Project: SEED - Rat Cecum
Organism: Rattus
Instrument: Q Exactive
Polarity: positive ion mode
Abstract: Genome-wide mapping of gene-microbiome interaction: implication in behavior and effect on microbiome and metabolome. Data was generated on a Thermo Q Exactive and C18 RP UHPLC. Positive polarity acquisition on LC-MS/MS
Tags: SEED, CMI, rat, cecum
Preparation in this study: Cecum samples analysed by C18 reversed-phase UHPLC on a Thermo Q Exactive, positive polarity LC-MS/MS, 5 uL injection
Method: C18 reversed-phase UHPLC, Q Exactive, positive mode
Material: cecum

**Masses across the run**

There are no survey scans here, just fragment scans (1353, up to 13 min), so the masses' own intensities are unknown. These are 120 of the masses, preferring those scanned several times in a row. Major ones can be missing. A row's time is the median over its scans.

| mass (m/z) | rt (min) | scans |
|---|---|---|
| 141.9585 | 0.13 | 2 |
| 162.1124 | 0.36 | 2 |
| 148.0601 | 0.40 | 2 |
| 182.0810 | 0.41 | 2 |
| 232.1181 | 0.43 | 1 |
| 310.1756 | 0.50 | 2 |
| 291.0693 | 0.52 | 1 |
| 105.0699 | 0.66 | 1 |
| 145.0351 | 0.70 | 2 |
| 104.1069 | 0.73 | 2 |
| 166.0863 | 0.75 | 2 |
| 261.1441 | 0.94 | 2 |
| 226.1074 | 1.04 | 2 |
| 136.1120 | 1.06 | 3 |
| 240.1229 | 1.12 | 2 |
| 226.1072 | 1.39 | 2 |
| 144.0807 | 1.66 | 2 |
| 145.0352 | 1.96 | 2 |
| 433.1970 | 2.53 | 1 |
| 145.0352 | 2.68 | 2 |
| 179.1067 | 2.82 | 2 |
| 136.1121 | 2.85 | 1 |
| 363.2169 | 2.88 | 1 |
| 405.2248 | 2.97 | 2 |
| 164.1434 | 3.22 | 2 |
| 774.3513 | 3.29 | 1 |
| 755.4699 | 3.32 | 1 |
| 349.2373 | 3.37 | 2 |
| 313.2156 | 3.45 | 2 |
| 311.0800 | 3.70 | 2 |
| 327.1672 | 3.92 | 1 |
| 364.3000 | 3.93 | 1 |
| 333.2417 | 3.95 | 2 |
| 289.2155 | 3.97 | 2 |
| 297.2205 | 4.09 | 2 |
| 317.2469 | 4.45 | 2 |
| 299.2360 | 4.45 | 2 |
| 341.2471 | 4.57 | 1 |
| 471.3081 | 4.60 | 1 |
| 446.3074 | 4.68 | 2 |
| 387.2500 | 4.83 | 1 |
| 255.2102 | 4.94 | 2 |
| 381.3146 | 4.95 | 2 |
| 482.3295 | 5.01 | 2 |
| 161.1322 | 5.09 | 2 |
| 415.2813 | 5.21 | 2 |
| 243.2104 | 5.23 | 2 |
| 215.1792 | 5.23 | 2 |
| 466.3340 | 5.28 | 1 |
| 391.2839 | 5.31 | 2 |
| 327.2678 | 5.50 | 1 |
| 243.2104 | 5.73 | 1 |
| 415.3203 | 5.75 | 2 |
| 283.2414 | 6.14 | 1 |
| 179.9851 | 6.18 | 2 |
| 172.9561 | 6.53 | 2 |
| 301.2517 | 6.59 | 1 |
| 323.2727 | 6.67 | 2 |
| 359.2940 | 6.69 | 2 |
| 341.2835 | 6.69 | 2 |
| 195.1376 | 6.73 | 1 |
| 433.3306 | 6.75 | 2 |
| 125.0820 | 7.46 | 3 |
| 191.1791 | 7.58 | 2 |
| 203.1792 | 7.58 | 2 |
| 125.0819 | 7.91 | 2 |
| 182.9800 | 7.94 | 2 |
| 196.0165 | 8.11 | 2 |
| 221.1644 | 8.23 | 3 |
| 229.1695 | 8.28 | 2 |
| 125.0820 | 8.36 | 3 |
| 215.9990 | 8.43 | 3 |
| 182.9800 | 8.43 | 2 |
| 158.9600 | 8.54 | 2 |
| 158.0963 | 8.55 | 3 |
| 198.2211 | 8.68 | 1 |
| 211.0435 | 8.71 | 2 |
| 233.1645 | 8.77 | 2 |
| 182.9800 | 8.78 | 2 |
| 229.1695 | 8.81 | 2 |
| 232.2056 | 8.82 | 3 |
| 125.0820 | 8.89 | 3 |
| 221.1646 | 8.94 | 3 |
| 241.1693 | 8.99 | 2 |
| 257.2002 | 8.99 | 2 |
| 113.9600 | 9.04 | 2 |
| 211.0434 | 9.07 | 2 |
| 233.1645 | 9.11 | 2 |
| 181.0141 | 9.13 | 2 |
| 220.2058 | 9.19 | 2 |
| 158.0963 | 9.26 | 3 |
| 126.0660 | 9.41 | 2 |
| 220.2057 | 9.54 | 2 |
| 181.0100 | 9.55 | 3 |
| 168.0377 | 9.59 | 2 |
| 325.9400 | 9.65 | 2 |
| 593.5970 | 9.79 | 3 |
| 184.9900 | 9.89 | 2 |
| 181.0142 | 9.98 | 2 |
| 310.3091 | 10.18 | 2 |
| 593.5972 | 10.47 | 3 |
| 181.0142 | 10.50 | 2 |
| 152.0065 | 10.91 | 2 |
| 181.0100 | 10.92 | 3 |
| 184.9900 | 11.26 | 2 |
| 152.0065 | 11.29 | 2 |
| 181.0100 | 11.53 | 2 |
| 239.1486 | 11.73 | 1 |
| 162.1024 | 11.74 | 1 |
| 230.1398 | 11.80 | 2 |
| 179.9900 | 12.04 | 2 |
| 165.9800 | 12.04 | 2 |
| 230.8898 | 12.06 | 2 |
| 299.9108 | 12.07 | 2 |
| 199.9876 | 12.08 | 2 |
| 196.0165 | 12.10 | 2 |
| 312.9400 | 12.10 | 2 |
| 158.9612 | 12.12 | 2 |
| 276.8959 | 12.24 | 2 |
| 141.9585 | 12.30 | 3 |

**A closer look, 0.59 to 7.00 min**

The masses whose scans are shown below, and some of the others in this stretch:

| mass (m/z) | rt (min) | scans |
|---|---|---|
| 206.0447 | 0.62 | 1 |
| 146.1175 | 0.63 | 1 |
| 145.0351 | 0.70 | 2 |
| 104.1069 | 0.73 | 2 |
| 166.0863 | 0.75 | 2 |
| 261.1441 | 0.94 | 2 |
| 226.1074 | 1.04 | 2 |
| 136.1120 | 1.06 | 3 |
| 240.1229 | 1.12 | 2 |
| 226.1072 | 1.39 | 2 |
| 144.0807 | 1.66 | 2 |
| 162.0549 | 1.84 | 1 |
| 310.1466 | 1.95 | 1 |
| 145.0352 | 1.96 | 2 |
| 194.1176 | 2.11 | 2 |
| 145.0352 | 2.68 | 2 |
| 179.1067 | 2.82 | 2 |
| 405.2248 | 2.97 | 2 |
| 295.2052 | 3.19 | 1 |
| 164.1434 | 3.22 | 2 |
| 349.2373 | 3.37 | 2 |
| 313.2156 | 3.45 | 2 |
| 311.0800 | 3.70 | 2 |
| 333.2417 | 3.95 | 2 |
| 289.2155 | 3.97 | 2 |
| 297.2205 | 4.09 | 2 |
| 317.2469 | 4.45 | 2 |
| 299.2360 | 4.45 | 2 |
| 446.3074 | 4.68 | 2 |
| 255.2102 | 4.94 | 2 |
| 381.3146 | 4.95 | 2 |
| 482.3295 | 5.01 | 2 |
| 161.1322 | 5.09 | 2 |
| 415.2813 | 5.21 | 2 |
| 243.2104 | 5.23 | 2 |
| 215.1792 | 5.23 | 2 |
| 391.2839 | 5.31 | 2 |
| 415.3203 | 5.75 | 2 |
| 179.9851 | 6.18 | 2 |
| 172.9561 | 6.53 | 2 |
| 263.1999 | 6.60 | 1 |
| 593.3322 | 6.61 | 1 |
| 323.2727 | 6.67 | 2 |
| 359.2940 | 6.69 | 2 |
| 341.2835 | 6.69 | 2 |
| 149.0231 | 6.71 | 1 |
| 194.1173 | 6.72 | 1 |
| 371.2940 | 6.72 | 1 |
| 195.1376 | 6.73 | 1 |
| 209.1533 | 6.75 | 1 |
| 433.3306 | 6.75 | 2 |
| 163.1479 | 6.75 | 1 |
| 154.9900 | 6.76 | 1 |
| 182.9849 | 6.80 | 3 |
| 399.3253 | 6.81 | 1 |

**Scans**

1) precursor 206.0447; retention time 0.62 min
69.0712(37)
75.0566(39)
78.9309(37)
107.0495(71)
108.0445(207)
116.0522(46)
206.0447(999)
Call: Tentative composition C10H8NO4+. Estimated probability 0.53.
Peak assignments:
107.0495 C7H7O+ (loss of C3HNO3)
108.0445 C6H6NO+ (loss of C4H2O3)
206.0447 C10H8NO4+ (precursor)
Ranked candidates for C10H7NO4 [M+H]+:
7-hydroxy-1-oxo-1,2-dihydroisoquinoline-5-carboxylic acid, O=C(O)c1cc(O)cc2c(=O)[nH]ccc12, p=0.11
something else, p=0.89

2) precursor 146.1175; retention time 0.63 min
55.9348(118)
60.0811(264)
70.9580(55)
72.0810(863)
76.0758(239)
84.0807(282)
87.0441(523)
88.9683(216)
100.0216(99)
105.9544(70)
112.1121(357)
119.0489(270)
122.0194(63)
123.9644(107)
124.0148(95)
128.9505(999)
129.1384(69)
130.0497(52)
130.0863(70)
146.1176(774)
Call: Ion formula C7H16NO2+; adduct and structure open. Estimated probability 0.97.
Peak assignments:
60.0811 C3H10N+ (loss of C4H6O2)
72.0810 C4H10N+ (loss of C3H6O2)
76.0758 C3H10NO+ (loss of C4H6O)
84.0807 C5H10N+ (loss of C2H6O2)
87.0441 C4H7O2+ (loss of C3H9N)
130.0863 C6H12NO2+ (loss of CH4)
146.1176 C7H16NO2+ (precursor)

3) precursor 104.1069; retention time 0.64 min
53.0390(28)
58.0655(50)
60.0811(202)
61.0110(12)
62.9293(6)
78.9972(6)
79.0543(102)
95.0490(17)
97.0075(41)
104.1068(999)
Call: [M]+ of C5H14NO, probably Choline, C[N+](C)(C)CCO. Estimated probability 0.86. Class: Organonitrogen compounds.
Peak assignments:
53.0390 C4H5+
58.0655 C3H8N+ dimethyliminium
60.0811 C3H10N+ protonated trimethylamine
104.1068 C5H14NO+ (precursor)
Ranked candidates for C5H14NO [M]+:
Choline, C[N+](C)(C)CCO, p=0.86
something else, p=0.14

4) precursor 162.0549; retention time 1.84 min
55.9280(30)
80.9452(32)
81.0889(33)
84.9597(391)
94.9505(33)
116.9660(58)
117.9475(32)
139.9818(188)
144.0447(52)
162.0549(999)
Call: Ion formula C9H8NO2+; adduct and structure open. A better scan would help confirm this.

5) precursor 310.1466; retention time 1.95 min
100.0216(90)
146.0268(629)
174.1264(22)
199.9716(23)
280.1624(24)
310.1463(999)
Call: C16H24NO3S+; most likely C16H23NO3S as [M+H]+. No structure assigned. Estimated probability 0.75.
Peak assignments:
100.0216 C4H6NS+
146.0268 C5H8NO2S+ (loss of C11H16O)
310.1463 C16H24NO3S+ (precursor)

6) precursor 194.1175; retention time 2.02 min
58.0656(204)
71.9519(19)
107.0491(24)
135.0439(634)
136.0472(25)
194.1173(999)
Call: Tentatively (4-carboxyphenyl)methyl-trimethylazanium, C[N+](C)(C)Cc1ccc(C(=O)O)cc1 (C11H16NO2, [M]+). Estimated probability 0.58.
Peak assignments:
58.0656 C3H8N+ (loss of C8H8O2)
135.0439 C8H7O2+ (loss of C3H9N)
194.1173 C11H16NO2+ (precursor)
Ranked candidates for C11H16NO2 [M]+:
(4-carboxyphenyl)methyl-trimethylazanium, C[N+](C)(C)Cc1ccc(C(=O)O)cc1, p=0.58
(3-carboxyphenyl)methyl-trimethylazanium, C[N+](C)(C)Cc1cccc(C(=O)O)c1, p=0.06
something else, p=0.36

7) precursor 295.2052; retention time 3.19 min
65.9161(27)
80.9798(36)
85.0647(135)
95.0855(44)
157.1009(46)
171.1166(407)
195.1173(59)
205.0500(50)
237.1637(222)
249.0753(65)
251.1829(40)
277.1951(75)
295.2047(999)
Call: Ion formula C21H27O+; adduct and structure open. Estimated probability 0.95.
Peak assignments:
85.0647 C5H9O+
95.0855 C7H11+
157.1009 C12H13+ (loss of C9H14O)
171.1166 C13H15+ (loss of C8H12O)
195.1173 C15H15+ (loss of C6H12O)
237.1637 C18H21+ (loss of C3H6O)
277.1951 C21H25+ (loss of H2O)
295.2047 C21H27O+ (precursor)

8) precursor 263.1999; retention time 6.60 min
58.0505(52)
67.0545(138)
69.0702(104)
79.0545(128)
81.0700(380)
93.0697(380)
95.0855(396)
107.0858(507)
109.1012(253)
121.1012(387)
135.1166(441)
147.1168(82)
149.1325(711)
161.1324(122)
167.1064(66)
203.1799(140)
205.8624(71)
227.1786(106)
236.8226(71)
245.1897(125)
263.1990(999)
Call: Ion formula C17H27O2+; adduct and structure open. Estimated probability 1.00. Class: Prenol lipids.
Peak assignments:
67.0545 C5H7+ (loss of C12H20O2)
69.0702 C5H9+ (loss of C12H18O2)
79.0545 C6H7+ (loss of C11H20O2)
81.0700 C6H9+ (loss of C11H18O2)
93.0697 C7H9+ (loss of C10H18O2)
95.0855 C7H11+ (loss of C10H16O2)
107.0858 C8H11+ (loss of C9H16O2)
109.1012 C8H13+ (loss of C9H14O2)
121.1012 C9H13+ (loss of C8H14O2)
135.1166 C10H15+ (loss of C7H12O2)
147.1168 C11H15+ (loss of C6H12O2)
149.1325 C11H17+ (loss of C6H10O2)
161.1324 C12H17+ (loss of C5H10O2)
167.1064 C10H15O2+ (loss of C7H12)
203.1799 C15H23+ (loss of C2H4O2)
227.1786 C17H23+ (loss of 2 H2O)
245.1897 C17H25O+ (loss of H2O)
263.1990 C17H27O2+ (precursor)

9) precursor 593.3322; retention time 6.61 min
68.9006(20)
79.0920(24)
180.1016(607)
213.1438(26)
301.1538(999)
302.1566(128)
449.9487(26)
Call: Ion formula C33H45N4O6+; adduct and structure open. Estimated probability 1.00. Class: Tetrapyrroles and derivatives.
Peak assignments:
180.1016 C10H14NO2+
301.1538 C17H21N2O3+

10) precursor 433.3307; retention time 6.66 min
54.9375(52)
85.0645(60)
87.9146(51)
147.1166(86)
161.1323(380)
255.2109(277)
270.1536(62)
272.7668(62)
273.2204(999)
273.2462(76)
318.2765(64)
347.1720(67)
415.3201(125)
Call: Ion formula C27H45O4+; adduct and structure open. Estimated probability 1.00.
Peak assignments:
85.0645 C5H9O+
147.1166 C11H15+
161.1323 C12H17+
255.2109 C19H27+ (loss of C8H18O4)
273.2204 C19H29O+ (loss of C8H16O3)
415.3201 C27H43O3+ (loss of H2O)

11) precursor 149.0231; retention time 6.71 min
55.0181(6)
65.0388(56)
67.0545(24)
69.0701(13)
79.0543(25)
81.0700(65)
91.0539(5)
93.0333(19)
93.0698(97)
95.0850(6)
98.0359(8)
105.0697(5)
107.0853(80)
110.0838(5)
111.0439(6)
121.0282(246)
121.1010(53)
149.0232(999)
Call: Ion formula C8H5O3+; adduct and structure open.

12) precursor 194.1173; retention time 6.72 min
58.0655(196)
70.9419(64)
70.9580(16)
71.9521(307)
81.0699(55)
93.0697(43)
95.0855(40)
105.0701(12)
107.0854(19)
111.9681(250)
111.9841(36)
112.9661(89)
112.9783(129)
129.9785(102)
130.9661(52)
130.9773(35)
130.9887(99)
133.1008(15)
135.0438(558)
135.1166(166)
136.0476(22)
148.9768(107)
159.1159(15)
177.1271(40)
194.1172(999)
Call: C11H16NO2+; most likely C11H16NO2 as [M]+. No structure assigned.

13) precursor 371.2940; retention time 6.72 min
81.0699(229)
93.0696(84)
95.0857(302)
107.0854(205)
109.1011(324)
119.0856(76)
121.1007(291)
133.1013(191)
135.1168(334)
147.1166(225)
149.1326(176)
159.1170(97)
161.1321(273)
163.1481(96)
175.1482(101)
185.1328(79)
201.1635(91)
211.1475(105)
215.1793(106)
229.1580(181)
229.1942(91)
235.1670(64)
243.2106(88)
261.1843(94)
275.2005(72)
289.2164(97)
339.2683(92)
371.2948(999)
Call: Ion formula C25H39O2+; adduct and structure open. Estimated probability 1.00. Class: Steroids and steroid derivatives.
Peak assignments:
81.0699 C6H9+
93.0696 C7H9+
95.0857 C7H11+
107.0854 C8H11+
109.1011 C8H13+
119.0856 C9H11+
121.1007 C9H13+
133.1013 C10H13+
135.1168 C10H15+
147.1166 C11H15+
149.1326 C11H17+
159.1170 C12H15+
161.1321 C12H17+
163.1481 C12H19+
175.1482 C13H19+ (loss of C12H20O2)
185.1328 C14H17+ (loss of C11H22O2)
201.1635 C15H21+ (loss of C10H18O2)
211.1475 C16H19+ (loss of C9H20O2)
215.1793 C16H23+ (loss of C9H16O2)
229.1580 C16H21O+ (loss of C9H18O)
229.1942 C17H25+ (loss of C8H14O2)
243.2106 C18H27+ (loss of C7H12O2)
261.1843 C17H25O2+ (loss of C8H14)
275.2005 C18H27O2+ (loss of C7H12)
289.2164 C19H29O2+ (loss of C6H10)
339.2683 C24H35O+ (loss of CH4O)
371.2948 C25H39O2+ (precursor)

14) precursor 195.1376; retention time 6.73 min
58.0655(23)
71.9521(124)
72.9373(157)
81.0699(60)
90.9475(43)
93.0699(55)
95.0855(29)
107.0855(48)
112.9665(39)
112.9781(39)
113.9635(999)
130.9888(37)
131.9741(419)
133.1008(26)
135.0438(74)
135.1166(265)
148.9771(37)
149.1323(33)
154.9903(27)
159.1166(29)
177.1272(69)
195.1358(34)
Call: C12H19O2+; most likely C12H18O2 as [M+H]+. No structure assigned. Much of the strong signal is not assigned to this ion.

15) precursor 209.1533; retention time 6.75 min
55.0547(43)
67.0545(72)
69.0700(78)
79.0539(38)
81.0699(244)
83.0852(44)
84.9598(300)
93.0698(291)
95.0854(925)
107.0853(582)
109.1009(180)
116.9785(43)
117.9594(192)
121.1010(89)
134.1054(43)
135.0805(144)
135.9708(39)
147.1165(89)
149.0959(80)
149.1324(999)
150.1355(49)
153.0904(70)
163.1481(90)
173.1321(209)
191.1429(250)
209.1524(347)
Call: Ion formula C13H21O2+; adduct and structure open. Estimated probability 1.00.
Peak assignments:
55.0547 C4H7+ (loss of C9H14O2)
67.0545 C5H7+ (loss of C8H14O2)
69.0700 C5H9+ (loss of C8H12O2)
81.0699 C6H9+ (loss of C7H12O2)
83.0852 C6H11+ (loss of C7H10O2)
93.0698 C7H9+ (loss of C6H12O2)
95.0854 C7H11+ (loss of C6H10O2)
107.0853 C8H11+ (loss of C5H10O2)
109.1009 C8H13+ (loss of C5H8O2)
121.1010 C9H13+ (loss of C4H8O2)
135.0805 C9H11O+ (loss of C4H10O)
147.1165 C11H15+ (loss of C2H6O2)
149.0959 C10H13O+ (loss of C3H8O)
149.1324 C11H17+ (loss of C2H4O2)
153.0904 C9H13O2+ (loss of C4H8)
163.1481 C12H19+ (loss of CH2O2)
173.1321 C13H17+ (loss of 2 H2O)
191.1429 C13H19O+ (loss of H2O)
209.1524 C13H21O2+ (precursor)

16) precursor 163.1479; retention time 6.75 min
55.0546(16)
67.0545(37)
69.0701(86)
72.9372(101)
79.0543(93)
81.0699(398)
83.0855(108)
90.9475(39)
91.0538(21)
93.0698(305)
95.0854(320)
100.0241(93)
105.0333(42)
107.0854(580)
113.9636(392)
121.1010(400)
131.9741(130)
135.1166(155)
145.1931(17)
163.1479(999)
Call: Ion formula C12H19+; adduct and structure open. Estimated probability 0.99.
Peak assignments:
67.0545 C5H7+ (loss of C7H12)
69.0701 C5H9+ (loss of C7H10)
79.0543 C6H7+ (loss of C6H12)
81.0699 C6H9+ (loss of C6H10)
83.0855 C6H11+ (loss of C6H8)
93.0698 C7H9+ (loss of C5H10)
95.0854 C7H11+ (loss of C5H8)
107.0854 C8H11+ (loss of C4H8)
121.1010 C9H13+ (loss of C3H6)
135.1166 C10H15+ (loss of C2H4)
163.1479 C12H19+ (precursor)

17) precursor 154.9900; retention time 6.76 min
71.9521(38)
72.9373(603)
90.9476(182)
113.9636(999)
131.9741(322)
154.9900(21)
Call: Reads as inorganic or metal-containing ion. Estimated probability 0.80.

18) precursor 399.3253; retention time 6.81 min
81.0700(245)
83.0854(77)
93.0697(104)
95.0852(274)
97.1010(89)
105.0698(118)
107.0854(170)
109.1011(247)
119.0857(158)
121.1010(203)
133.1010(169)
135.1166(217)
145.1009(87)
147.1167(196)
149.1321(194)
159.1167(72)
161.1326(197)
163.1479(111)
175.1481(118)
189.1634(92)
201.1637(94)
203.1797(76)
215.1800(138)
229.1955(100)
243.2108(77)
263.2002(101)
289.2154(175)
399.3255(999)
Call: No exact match. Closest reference: ChenoDeoxyCholic acid, CC(CCC(=O)O)C1CCC2C3C(O)CC4CC(O)CCC4(C)C3CCC12C ([M+H-2H2O]+ 357.2788), shifted by +42.0470 (+C3H6). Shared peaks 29, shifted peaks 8. That gives C27H43O2+.
Peak assignments:
81.0700 C6H9+
83.0854 C6H11+
93.0697 C7H9+
95.0852 C7H11+
97.1010 C7H13+
105.0698 C8H9+
107.0854 C8H11+
109.1011 C8H13+
119.0857 C9H11+
121.1010 C9H13+
133.1010 C10H13+
135.1166 C10H15+
145.1009 C11H13+
147.1167 C11H15+
149.1321 C11H17+
159.1167 C12H15+
161.1326 C12H17+
163.1479 C12H19+
175.1481 C13H19+
189.1634 C14H21+
201.1637 C15H21+ (loss of C12H22O2)
203.1797 C15H23+ (loss of C12H20O2)
215.1800 C16H23+ (loss of C11H20O2)
229.1955 C17H25+ (loss of C10H18O2)
243.2108 C18H27+ (loss of C9H16O2)
263.2002 C17H27O2+ (loss of C10H16)
289.2154 C19H29O2+ (loss of C8H14)
399.3255 C27H43O2+ (precursor)

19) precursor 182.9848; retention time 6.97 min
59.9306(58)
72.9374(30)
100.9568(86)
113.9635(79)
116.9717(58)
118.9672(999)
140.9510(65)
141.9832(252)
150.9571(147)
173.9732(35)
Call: Reads as inorganic or metal-containing ion. Estimated probability 0.80.

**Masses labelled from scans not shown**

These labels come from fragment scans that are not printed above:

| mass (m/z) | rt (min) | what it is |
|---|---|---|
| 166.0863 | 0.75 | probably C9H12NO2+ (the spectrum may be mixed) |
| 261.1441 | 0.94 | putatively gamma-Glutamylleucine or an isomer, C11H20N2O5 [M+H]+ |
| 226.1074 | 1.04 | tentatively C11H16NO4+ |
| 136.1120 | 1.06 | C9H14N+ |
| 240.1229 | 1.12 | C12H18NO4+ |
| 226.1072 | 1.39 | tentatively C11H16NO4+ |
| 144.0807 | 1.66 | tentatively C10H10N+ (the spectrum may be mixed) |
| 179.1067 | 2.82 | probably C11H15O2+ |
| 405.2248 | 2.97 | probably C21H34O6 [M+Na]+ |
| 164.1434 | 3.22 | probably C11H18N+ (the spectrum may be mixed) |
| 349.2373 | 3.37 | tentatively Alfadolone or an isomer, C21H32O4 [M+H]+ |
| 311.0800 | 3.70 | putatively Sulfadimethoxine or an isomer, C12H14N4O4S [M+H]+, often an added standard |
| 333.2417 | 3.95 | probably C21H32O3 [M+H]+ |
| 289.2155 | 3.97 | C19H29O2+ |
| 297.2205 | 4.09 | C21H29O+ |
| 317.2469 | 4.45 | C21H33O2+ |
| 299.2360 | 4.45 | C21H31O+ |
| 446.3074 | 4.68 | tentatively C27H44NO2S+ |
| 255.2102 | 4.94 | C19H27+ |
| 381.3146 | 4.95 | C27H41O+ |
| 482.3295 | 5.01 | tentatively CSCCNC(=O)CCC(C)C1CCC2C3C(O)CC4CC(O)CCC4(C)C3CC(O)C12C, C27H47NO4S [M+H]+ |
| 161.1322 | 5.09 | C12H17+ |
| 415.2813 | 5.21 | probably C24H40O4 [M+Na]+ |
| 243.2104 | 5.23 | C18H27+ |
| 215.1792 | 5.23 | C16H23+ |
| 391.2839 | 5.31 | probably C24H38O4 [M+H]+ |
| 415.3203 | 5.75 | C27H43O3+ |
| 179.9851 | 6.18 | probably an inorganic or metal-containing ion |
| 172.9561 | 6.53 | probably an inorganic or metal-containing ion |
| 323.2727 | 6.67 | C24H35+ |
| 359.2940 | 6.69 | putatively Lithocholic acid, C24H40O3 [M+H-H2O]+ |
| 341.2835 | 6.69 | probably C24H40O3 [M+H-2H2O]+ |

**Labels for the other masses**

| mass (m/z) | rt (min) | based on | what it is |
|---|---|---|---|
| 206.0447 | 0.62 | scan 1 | tentatively C10H8NO4+ |
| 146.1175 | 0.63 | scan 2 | C7H16NO2+ |
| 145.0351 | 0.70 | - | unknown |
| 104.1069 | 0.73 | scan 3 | likely Choline, C5H14NO [M]+ |
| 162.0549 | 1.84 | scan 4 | probably C9H8NO2+ |
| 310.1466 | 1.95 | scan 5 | probably C16H23NO3S [M+H]+ |
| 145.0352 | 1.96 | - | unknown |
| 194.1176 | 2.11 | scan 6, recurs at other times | tentatively (4-carboxyphenyl)methyl-trimethylazanium, C11H16NO2 [M]+, usually a lab contaminant (perhaps background, or a peak's tail) |
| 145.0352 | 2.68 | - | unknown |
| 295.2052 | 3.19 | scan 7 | C21H27O+ |
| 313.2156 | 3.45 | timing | probably [M+H-2H2O]+ of the molecule that gives 349.2373 (tentatively Alfadolone or an isomer) |
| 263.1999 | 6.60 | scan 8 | C17H27O2+ |
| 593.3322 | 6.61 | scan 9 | C33H45N4O6+ |
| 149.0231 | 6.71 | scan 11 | probably C8H5O3+ |
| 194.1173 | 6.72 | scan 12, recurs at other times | probably C11H16NO2 [M]+ (perhaps background, or a peak's tail) |
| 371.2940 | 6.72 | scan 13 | C25H39O2+ |
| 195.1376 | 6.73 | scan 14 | probably C12H18O2 [M+H]+ (the spectrum may be mixed) |
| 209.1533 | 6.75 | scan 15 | C13H21O2+ |
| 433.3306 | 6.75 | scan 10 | C27H45O4+ |
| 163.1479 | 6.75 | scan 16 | C12H19+ |
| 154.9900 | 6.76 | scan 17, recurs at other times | probably an inorganic or metal-containing ion (perhaps background, or a peak's tail) |
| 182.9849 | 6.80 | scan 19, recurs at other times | probably an inorganic or metal-containing ion (perhaps background, or a peak's tail) |
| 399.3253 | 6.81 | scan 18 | C27H43O2+ |

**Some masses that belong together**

- At 3.37 min, 2 masses probably come from one molecule, tentatively Alfadolone or an isomer (C21H32O4): 349.2373 [M+H]+ and 313.2156 [M+H-2H2O]+.